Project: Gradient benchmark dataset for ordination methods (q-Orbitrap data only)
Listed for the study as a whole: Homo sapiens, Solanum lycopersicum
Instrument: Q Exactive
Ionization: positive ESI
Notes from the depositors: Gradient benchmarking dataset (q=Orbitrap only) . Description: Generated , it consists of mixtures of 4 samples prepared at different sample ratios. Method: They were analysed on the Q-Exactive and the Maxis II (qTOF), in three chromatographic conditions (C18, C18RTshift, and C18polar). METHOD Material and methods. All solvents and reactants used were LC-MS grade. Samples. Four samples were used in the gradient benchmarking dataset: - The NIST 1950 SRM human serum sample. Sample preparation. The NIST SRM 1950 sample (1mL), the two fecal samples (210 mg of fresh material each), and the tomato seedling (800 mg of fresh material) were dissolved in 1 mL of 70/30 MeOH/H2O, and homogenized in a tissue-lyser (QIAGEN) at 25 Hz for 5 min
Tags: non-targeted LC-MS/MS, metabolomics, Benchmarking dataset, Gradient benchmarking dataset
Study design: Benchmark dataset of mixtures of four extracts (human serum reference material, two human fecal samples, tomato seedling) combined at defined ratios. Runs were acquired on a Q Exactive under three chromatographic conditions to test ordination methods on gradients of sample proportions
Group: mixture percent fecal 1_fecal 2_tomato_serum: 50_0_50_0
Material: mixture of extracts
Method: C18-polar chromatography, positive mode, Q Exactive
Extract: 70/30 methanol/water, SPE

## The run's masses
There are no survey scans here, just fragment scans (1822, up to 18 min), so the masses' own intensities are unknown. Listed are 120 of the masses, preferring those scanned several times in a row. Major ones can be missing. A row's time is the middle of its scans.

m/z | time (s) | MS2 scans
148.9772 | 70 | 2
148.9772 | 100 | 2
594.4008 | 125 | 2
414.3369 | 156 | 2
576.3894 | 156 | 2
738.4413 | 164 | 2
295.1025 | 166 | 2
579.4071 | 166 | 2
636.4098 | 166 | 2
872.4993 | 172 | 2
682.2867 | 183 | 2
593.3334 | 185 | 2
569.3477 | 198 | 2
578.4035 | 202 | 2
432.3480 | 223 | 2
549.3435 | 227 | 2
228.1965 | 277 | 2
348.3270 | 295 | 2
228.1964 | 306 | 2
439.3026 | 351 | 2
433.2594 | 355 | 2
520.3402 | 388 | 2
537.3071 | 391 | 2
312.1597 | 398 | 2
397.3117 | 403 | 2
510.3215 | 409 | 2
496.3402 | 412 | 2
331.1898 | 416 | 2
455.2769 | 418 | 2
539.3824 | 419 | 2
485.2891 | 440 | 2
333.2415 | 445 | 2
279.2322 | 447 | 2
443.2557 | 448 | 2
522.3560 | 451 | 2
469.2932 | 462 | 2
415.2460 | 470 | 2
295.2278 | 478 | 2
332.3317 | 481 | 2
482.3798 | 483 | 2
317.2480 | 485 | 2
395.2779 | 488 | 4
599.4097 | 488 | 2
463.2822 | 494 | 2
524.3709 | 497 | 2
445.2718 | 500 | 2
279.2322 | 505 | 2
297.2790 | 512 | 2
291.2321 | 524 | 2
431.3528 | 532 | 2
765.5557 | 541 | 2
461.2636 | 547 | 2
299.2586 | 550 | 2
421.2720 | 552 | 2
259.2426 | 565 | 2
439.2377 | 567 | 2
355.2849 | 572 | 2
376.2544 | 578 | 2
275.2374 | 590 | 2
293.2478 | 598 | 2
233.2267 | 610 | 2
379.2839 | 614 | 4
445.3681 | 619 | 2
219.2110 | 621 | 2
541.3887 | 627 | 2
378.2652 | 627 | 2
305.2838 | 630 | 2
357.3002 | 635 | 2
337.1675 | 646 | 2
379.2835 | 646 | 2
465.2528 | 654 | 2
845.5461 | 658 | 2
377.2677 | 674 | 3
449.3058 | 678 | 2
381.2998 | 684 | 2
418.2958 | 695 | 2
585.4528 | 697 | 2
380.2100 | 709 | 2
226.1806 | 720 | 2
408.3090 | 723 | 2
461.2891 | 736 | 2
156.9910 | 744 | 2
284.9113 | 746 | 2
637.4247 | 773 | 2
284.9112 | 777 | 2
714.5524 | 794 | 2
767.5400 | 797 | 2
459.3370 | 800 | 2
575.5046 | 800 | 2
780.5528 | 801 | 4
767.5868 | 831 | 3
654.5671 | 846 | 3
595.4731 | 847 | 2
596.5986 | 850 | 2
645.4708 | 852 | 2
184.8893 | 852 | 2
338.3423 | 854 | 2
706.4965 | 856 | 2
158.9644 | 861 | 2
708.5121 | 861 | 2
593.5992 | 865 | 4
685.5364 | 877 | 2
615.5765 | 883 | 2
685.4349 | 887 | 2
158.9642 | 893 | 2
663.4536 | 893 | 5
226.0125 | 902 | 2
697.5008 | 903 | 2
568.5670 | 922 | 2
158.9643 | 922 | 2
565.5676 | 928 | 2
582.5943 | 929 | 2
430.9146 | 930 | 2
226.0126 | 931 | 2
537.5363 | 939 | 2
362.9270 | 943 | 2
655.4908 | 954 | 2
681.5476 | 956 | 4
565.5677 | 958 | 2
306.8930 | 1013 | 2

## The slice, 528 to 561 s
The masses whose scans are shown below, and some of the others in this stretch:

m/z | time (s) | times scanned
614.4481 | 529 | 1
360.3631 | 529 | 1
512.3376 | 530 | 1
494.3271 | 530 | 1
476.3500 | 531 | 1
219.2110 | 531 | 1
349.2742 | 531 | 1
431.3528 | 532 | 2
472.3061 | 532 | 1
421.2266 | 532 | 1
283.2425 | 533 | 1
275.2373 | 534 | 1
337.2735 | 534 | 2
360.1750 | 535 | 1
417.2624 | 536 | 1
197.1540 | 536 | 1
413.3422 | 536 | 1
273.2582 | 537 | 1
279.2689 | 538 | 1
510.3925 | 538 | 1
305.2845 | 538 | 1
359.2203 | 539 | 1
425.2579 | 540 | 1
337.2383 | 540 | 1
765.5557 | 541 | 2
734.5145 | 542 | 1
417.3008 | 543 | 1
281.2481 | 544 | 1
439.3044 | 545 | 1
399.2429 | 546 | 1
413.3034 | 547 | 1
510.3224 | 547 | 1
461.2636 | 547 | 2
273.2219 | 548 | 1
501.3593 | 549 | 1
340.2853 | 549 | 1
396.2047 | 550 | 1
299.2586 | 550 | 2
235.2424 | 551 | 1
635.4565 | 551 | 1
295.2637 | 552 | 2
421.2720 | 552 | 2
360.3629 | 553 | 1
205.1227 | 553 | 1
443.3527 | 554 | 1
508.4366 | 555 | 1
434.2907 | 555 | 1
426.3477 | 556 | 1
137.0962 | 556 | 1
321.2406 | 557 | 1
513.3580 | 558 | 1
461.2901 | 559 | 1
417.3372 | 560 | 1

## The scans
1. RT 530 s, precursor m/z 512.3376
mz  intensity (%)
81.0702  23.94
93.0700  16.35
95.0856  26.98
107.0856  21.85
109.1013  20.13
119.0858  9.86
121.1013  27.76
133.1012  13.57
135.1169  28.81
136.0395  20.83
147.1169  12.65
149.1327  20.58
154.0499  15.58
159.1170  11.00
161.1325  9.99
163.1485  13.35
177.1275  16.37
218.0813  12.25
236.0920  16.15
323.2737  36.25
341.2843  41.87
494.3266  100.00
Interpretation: The ion is C31H46NO5+. Estimated probability 0.98. Class: Steroids and steroid derivatives.
Fragment ions: 81.0702 = C6H9+; 93.0700 = C7H9+; 95.0856 = C7H11+; 107.0856 = C8H11+; 109.1013 = C8H13+; 119.0858 = C9H11+; 133.1012 = C10H13+; 135.1169 = C10H15+; 136.0395 = C7H6NO2+; 147.1169 = C11H15+; 149.1327 = C11H17+; 154.0499 = C7H8NO3+; 159.1170 = C12H15+; 161.1325 = C12H17+; 163.1485 = C12H19+; 177.1275 = C12H17O+; 218.0813 = C12H12NO3+; 236.0920 = C12H14NO4+; 323.2737 = C24H35+ loss of C7H11NO5; 341.2843 = C24H37O+ loss of C7H9NO4; 494.3266 = C31H44NO4+ loss of H2O

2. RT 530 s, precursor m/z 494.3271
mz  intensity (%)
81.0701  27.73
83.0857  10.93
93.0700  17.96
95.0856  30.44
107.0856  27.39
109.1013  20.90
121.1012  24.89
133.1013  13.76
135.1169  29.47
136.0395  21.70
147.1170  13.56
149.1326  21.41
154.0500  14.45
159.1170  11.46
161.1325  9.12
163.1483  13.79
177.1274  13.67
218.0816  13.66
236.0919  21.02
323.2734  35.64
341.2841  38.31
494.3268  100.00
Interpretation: Ion formula probably C31H44NO4+. Estimated probability 0.81.
Fragment ions: 81.0701 = C6H9+; 83.0857 = C6H11+; 93.0700 = C7H9+; 95.0856 = C7H11+; 107.0856 = C8H11+; 109.1013 = C8H13+; 133.1013 = C10H13+; 135.1169 = C10H15+; 136.0395 = C7H6NO2+; 147.1170 = C11H15+; 149.1326 = C11H17+; 154.0500 = C7H8NO3+; 159.1170 = C12H15+; 161.1325 = C12H17+; 163.1483 = C12H19+; 177.1274 = C12H17O+; 218.0816 = C12H12NO3+; 236.0919 = C12H14NO4+; 323.2734 = C24H35+ loss of C7H9NO4; 341.2841 = C24H37O+ loss of C7H7NO3; 494.3268 = precursor

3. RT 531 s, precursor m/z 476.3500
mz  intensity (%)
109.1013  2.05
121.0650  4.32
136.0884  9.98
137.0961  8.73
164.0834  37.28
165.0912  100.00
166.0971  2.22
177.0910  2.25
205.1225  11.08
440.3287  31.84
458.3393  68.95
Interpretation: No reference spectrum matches. Ranked ion formulas (unconfirmed): C27H46N3O4+ 0.62. If right, neutral C27H45N3O4, [M+H]+. If C27H46N3O4+: assigned product ions: 458.3393 C27H44N3O3+, 440.3287 C27H42N3O2+, 205.1225 C13H17O2+, 165.0912 C10H13O2+, 137.0961 C9H13O+, 121.0650 C8H9O+. Mass differences fit H2O to 458.3393, 2 H2O to 440.3287.

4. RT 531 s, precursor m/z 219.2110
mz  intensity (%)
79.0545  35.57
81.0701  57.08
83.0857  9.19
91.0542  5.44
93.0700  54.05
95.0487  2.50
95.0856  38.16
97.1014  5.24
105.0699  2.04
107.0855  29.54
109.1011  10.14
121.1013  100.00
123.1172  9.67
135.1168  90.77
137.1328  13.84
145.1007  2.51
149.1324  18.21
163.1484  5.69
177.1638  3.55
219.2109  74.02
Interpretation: The ion is C16H27+. Estimated probability 0.99.
Fragment ions: 79.0545 = C6H7+ loss of C10H20; 81.0701 = C6H9+ loss of C10H18; 83.0857 = C6H11+ loss of C10H16; 91.0542 = C7H7+ loss of C9H20; 93.0700 = C7H9+ loss of C9H18; 95.0856 = C7H11+ loss of C9H16; 97.1014 = C7H13+ loss of C9H14; 107.0855 = C8H11+ loss of C8H16; 109.1011 = C8H13+ loss of C8H14; 123.1172 = C9H15+ loss of C7H12; 135.1168 = C10H15+ loss of C6H12; 137.1328 = C10H17+ loss of C6H10; 149.1324 = C11H17+ loss of C5H10; 163.1484 = C12H19+ loss of C4H8; 219.2109 = precursor

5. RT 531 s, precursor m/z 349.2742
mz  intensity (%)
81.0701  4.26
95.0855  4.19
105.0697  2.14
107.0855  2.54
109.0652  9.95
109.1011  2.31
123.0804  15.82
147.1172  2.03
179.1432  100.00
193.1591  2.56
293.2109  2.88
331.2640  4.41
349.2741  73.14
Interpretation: The ion is C22H37O3+. Estimated probability 1.00.
Fragment ions: 81.0701 = C6H9+; 95.0855 = C7H11+; 109.0652 = C7H9O+; 123.0804 = C8H11O+; 179.1432 = C12H19O+ loss of C10H18O2; 331.2640 = C22H35O2+ loss of H2O; 349.2741 = precursor

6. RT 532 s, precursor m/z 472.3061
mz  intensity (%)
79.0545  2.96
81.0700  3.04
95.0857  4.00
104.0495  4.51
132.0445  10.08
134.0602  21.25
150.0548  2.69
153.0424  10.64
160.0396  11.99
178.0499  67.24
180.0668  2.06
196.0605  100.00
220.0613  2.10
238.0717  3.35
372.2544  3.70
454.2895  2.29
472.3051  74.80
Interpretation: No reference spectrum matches. Ranked ion formulas (unconfirmed): C28H42NO5+ 0.90. If C28H42NO5+: fragment formulas: 196.0605 C9H10NO4+, 178.0499 C9H8NO3+, 160.0396 C9H6NO2+, 134.0602 C8H8NO+, 132.0445 C8H6NO+, 104.0495 C7H6N+, 95.0857 C7H11+.

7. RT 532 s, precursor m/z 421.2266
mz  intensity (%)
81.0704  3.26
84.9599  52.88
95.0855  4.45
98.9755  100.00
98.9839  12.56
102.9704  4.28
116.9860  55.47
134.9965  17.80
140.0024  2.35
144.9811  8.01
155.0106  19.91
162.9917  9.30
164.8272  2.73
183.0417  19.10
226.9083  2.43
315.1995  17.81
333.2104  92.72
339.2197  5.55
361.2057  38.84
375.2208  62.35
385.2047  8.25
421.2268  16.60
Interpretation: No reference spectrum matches. Ranked ion formulas (unconfirmed): C20H39O5P2+ 0.08. Mass differences fit CH2O2 to 375.2208, C2H4O2 to 361.2057.

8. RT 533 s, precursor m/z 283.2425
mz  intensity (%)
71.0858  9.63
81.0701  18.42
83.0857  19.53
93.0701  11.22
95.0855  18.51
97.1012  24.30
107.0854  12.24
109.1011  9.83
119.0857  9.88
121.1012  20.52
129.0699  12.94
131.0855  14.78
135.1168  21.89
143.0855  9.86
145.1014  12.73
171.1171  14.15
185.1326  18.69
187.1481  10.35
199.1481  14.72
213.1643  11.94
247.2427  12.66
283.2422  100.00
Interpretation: Formula only (level 4): ion C21H31+; adduct uncertain.
Fragment ions: 71.0858 = C5H11+; 81.0701 = C6H9+; 83.0857 = C6H11+; 93.0701 = C7H9+ loss of C14H22; 95.0855 = C7H11+ loss of C14H20; 97.1012 = C7H13+ loss of C14H18; 107.0854 = C8H11+ loss of C13H20; 109.1011 = C8H13+ loss of C13H18; 119.0857 = C9H11+ loss of C12H20; 129.0699 = C10H9+ loss of C11H22; 131.0855 = C10H11+ loss of C11H20; 135.1168 = C10H15+ loss of C11H16; 143.0855 = C11H11+ loss of C10H20; 145.1014 = C11H13+ loss of C10H18; 171.1171 = C13H15+ loss of C8H16; 185.1326 = C14H17+ loss of C7H14; 187.1481 = C14H19+ loss of C7H12; 199.1481 = C15H19+ loss of C6H12; 213.1643 = C16H21+ loss of C5H10; 283.2422 = precursor

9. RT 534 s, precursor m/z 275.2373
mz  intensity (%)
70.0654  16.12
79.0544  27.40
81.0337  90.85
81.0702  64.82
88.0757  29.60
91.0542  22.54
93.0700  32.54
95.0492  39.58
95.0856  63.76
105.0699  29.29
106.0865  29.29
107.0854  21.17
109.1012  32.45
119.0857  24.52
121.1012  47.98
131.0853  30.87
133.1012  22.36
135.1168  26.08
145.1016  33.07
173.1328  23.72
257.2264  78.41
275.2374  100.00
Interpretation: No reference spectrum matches. Formula: undetermined. Mass differences fit H2O to 257.2264. Fragments with one fitting formula: 173.1328 C13H17+, 145.1016 C11H13+, 135.1168 C10H15+, 133.1012 C10H13+, 131.0853 C10H11+, 119.0857 C9H11+, 109.1012 C8H13+, 107.0854 C8H11+, 105.0699 C8H9+, 95.0856 C7H11+, 95.0492 C6H7O+, 93.0700 C7H9+, 91.0542 C7H7+, 81.0702 C6H9+, 81.0337 C5H5O+, 79.0544 C6H7+, 70.0654 C4H8N+. Often a marker: 91.0542 (benzyl or tropylium), 70.0654 (proline immonium); isomers are possible.

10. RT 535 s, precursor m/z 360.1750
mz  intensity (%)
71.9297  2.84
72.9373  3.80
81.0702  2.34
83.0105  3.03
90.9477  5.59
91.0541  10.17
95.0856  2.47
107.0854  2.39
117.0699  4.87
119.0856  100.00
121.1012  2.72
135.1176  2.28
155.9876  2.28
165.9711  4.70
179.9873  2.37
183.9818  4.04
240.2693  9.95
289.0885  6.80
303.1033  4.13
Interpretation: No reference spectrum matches. Formula: undetermined. Fragments with one fitting formula: 119.0856 C9H11+, 91.0541 C7H7+.

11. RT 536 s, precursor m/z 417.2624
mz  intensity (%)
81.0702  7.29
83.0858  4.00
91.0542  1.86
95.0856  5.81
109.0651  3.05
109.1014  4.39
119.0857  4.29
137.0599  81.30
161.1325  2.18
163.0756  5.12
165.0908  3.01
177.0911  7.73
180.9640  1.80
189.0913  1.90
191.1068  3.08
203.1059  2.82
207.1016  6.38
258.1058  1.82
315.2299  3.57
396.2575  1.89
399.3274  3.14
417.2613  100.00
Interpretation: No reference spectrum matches. Ranked ion formulas (unconfirmed): C23H38NaO5+ 0.08. Fragments with one fitting formula: 137.0599 C8H9O2+, 119.0857 C9H11+, 109.1014 C8H13+, 95.0856 C7H11+, 81.0702 C6H9+.

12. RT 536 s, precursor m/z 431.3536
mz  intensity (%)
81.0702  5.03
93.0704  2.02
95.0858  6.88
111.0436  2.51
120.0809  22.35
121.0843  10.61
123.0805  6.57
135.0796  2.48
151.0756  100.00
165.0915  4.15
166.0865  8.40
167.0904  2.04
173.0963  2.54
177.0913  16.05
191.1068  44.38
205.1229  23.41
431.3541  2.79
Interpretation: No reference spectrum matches. Ranked ion formulas (unconfirmed): C28H47O3+ 0.55. If C28H47O3+: fragments: 205.1229 C13H17O2+, 191.1068 C12H15O2+, 177.0913 C11H13O2+, 165.0915 C10H13O2+, 151.0756 C9H11O2+, 123.0805 C8H11O+, 95.0858 C7H11+, 81.0702 C6H9+.

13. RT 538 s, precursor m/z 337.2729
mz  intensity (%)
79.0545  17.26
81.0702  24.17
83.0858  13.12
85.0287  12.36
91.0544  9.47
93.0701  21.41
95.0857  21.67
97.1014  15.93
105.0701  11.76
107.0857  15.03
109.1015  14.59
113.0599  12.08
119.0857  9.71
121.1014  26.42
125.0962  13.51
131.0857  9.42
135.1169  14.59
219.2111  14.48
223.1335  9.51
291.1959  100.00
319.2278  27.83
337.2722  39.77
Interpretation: Ion formula probably C21H37O3+. A better scan would help confirm this. Estimated probability 0.70.
Fragment ions: 79.0545 = C6H7+; 81.0702 = C6H9+; 83.0858 = C6H11+; 85.0287 = C4H5O2+; 91.0544 = C7H7+; 93.0701 = C7H9+; 95.0857 = C7H11+; 97.1014 = C7H13+; 105.0701 = C8H9+; 107.0857 = C8H11+; 109.1015 = C8H13+; 113.0599 = C6H9O2+; 119.0857 = C9H11+; 125.0962 = C8H13O+; 131.0857 = C10H11+; 135.1169 = C10H15+; 219.2111 = C16H27+ loss of C5H10O3; 223.1335 = C13H19O3+ loss of C8H18; 337.2722 = precursor

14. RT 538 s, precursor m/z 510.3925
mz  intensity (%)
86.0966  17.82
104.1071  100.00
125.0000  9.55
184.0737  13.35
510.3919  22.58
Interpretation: Likely the lipid LPC O-18:0 (C26H56NO6P, [M+H]+). Estimated probability 0.77.
Fragment ions: 86.0966 = C5H12N+; 104.1071 = C5H14NO+; 125.0000 = C2H6O4P+; 184.0737 = C5H15NO4P+; 510.3919 = precursor

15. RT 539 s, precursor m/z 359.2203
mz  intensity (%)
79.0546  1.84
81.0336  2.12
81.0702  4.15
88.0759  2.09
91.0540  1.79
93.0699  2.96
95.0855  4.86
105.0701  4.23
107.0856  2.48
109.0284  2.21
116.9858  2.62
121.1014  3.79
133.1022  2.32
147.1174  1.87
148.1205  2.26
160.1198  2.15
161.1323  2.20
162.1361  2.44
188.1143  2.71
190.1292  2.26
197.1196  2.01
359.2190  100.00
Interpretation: A weak lead: FA 18:4;O2 ethyl ester, C20H32O4, [M+Na]+. Another ion of the same compound would help confirm this. Estimated probability 0.53.
Fragment ions: 79.0546 = C6H7+; 81.0336 = C5H5O+; 81.0702 = C6H9+; 91.0540 = C7H7+; 93.0699 = C7H9+; 95.0855 = C7H11+; 105.0701 = C8H9+; 107.0856 = C8H11+; 109.0284 = C6H5O2+; 133.1022 = C10H13+; 147.1174 = C11H15+; 161.1323 = C12H17+ loss of C8H15NaO4; 359.2190 = precursor

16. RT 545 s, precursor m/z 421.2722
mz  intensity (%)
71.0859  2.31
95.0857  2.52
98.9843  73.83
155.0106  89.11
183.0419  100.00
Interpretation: Ion formula probably C21H42O6P+. Estimated probability 0.58.
Fragment ions: 98.9843 = H4O4P+; 155.0106 = C3H8O5P+; 183.0419 = C5H12O5P+

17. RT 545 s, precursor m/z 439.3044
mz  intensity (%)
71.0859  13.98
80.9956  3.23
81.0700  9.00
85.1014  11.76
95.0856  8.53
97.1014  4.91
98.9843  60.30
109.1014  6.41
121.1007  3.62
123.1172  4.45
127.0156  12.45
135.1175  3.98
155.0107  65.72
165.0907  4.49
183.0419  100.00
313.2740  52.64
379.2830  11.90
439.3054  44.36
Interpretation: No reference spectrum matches. Formula: undetermined. Mass differences fit C2H4O2 to 379.2830. Fragments with one fitting formula: 109.1014 C8H13+, 95.0856 C7H11+, 85.1014 C6H13+, 81.0700 C6H9+, 71.0859 C5H11+.

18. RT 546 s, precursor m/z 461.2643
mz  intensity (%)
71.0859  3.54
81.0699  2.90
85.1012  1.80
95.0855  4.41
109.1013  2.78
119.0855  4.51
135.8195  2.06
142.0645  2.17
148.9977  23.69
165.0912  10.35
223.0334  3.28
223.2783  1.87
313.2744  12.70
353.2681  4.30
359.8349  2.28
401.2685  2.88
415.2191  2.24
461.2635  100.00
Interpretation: Tentatively CCCCCCCCCCCCCCCC(=O)OCC(O)COP(=O)(O)OCC or a related isomer (C21H43O7P, [M+Na]+). Estimated probability 0.50. Class: Glycerophospholipids.
Structure candidates for C21H43O7P [M+Na]+, most likely first: CCCCCCCCCCCCCCCC(=O)OCC(O)COP(=O)(O)OCC, p=31%; CCCCCCCCCCCCCCCC(=O)OCC(O)COP(=O)(OC)OC, p=23%; none of these, p=46%
Fragment ions: 71.0859 = C5H11+; 81.0699 = C6H9+; 85.1012 = C6H13+; 95.0855 = C7H11+; 109.1013 = C8H13+; 119.0855 = C9H11+; 148.9977 = C2H7NaO4P+; 165.0912 = C10H13O2+; 223.0334 = C5H13NaO6P+; 313.2744 = C19H37O3+ loss of C2H6NaO4P; 353.2681 = C21H37O4+; 461.2635 = precursor

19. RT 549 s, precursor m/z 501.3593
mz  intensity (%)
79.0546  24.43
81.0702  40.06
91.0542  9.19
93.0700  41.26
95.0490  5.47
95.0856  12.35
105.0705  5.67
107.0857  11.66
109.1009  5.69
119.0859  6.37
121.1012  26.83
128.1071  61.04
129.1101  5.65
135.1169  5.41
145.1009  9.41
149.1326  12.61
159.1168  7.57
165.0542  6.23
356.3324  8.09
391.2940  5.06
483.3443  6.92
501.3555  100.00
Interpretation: Ion formula probably C31H49O5+. A better scan would help confirm this. Estimated probability 0.84.
Fragment ions: 79.0546 = C6H7+; 81.0702 = C6H9+; 91.0542 = C7H7+; 93.0700 = C7H9+; 95.0490 = C6H7O+; 95.0856 = C7H11+; 105.0705 = C8H9+; 107.0857 = C8H11+; 109.1009 = C8H13+; 119.0859 = C9H11+; 135.1169 = C10H15+; 145.1009 = C11H13+; 149.1326 = C11H17+; 159.1168 = C12H15+; 165.0542 = C9H9O3+; 501.3555 = precursor

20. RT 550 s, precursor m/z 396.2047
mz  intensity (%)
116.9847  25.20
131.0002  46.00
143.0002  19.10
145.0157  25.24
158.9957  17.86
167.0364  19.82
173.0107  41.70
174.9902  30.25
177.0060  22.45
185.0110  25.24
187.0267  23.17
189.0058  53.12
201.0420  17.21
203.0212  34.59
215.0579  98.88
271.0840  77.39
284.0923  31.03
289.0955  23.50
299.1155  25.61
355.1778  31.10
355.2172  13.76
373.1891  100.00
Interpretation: Likely metal adduct ion. Estimated probability 0.60.

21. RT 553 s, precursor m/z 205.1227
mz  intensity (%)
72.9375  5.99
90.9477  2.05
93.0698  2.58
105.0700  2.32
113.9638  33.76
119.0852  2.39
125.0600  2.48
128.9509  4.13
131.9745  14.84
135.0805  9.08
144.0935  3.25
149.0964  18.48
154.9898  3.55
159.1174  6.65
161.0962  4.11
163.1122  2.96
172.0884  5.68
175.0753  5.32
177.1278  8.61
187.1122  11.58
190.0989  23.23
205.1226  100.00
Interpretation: C13H17O2+; most likely C13H16O2 as [M+H]+. No structure assigned. A better scan would help confirm this. Estimated probability 0.90.
Structure candidates for C13H16O2 [M+H]+, most likely first: 2,5,7,8-tetramethyl-2H-chromen-6-ol, Cc1c(C)c2c(c(C)c1O)C=CC(C)O2, p=39%; 2,2,3,5,6-pentamethyl-1-benzofuran-4-one, CC1=C(C)C(=O)C2=C(C)C(C)(C)OC2=C1, p=3%; none of these, p=58%
Fragment ions: 93.0698 = C7H9+ loss of C6H8O2; 105.0700 = C8H9+ loss of C5H8O2; 119.0852 = C9H11+ loss of C4H6O2; 125.0600 = C7H9O2+ loss of C6H8; 135.0805 = C9H11O+ loss of C4H6O; 149.0964 = C10H13O+ loss of C3H4O; 159.1174 = C12H15+ loss of CH2O2; 161.0962 = C11H13O+ loss of C2H4O; 163.1122 = C11H15O+ loss of C2H2O; 172.0884 = C12H12O+•; 175.0753 = C11H11O2+ loss of C2H6; 177.1278 = C12H17O+ loss of CO; 187.1122 = C13H15O+ loss of H2O; 190.0989 = C12H14O2+•; 205.1226 = precursor

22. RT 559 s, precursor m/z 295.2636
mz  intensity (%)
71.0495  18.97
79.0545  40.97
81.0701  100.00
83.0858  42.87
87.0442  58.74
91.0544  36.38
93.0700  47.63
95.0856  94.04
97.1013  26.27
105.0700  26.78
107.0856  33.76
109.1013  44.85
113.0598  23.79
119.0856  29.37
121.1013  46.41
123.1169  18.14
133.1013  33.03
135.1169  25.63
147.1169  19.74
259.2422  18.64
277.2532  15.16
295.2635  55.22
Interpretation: The ion is C19H35O2+. Estimated probability 0.99.
Fragment ions: 71.0495 = C4H7O+; 79.0545 = C6H7+; 81.0701 = C6H9+; 83.0858 = C6H11+; 87.0442 = C4H7O2+; 91.0544 = C7H7+; 93.0700 = C7H9+; 95.0856 = C7H11+; 97.1013 = C7H13+ loss of C12H22O2; 105.0700 = C8H9+; 107.0856 = C8H11+ loss of C11H24O2; 109.1013 = C8H13+ loss of C11H22O2; 113.0598 = C6H9O2+ loss of C13H26; 119.0856 = C9H11+; 123.1169 = C9H15+ loss of C10H20O2; 133.1013 = C10H13+; 135.1169 = C10H15+ loss of C9H20O2; 147.1169 = C11H15+; 259.2422 = C19H31+ loss of 2 H2O; 277.2532 = C19H33O+ loss of H2O; 295.2635 = precursor

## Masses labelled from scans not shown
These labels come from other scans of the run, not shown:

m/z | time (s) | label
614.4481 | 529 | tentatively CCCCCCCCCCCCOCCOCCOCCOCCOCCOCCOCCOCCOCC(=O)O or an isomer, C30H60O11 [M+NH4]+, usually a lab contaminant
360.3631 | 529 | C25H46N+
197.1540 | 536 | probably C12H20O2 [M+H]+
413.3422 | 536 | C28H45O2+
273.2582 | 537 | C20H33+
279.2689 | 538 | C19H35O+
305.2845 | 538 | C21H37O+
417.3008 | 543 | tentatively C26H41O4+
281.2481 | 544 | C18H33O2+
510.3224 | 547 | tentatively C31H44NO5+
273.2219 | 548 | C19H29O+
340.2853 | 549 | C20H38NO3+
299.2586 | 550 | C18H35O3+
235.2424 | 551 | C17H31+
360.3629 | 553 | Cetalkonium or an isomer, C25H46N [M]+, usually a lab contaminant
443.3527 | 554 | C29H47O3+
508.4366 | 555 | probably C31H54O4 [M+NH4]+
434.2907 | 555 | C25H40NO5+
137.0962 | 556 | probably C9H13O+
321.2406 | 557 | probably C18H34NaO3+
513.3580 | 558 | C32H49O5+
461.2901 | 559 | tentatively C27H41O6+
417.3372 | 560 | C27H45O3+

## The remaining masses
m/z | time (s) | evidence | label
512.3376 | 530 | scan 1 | C31H46NO5+
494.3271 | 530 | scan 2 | tentatively C31H44NO4+
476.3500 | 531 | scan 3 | no label
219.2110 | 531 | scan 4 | C16H27+
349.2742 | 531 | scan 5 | C22H37O3+
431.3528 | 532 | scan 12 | no label
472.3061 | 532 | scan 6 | no label
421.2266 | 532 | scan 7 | no label
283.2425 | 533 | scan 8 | C21H31+
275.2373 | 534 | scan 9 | no label
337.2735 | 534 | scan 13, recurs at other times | tentatively C21H37O3+ (perhaps background, or a peak's tail)
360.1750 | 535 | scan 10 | no label
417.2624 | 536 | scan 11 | no label
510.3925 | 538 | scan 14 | likely LPC O-18:0, C26H56NO6P [M+H]+
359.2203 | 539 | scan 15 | tentatively FA 18:4;O2 ethyl ester, C20H32O4 [M+Na]+
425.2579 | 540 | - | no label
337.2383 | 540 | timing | probably [M+H]+ of the molecule that gives 359.2203 (tentatively FA 18:4;O2 ethyl ester)
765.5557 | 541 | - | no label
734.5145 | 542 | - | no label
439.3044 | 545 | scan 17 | no label
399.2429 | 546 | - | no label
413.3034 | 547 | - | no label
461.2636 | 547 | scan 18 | tentatively CCCCCCCCCCCCCCCC(=O)OCC(O)COP(=O)(O)OCC or an isomer, C21H43O7P [M+Na]+
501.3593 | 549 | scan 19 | tentatively C31H49O5+
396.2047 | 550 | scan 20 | probably a metal adduct ion
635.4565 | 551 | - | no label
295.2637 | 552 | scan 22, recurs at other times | C19H35O2+ (perhaps background, or a peak's tail)
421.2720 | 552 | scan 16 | tentatively C21H42O6P+
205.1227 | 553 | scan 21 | probably C13H16O2 [M+H]+
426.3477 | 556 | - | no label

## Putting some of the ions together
- At 539 s, 2 masses probably come from one molecule, tentatively FA 18:4;O2 ethyl ester (C20H32O4): 359.2203 [M+Na]+ and 337.2383 [M+H]+.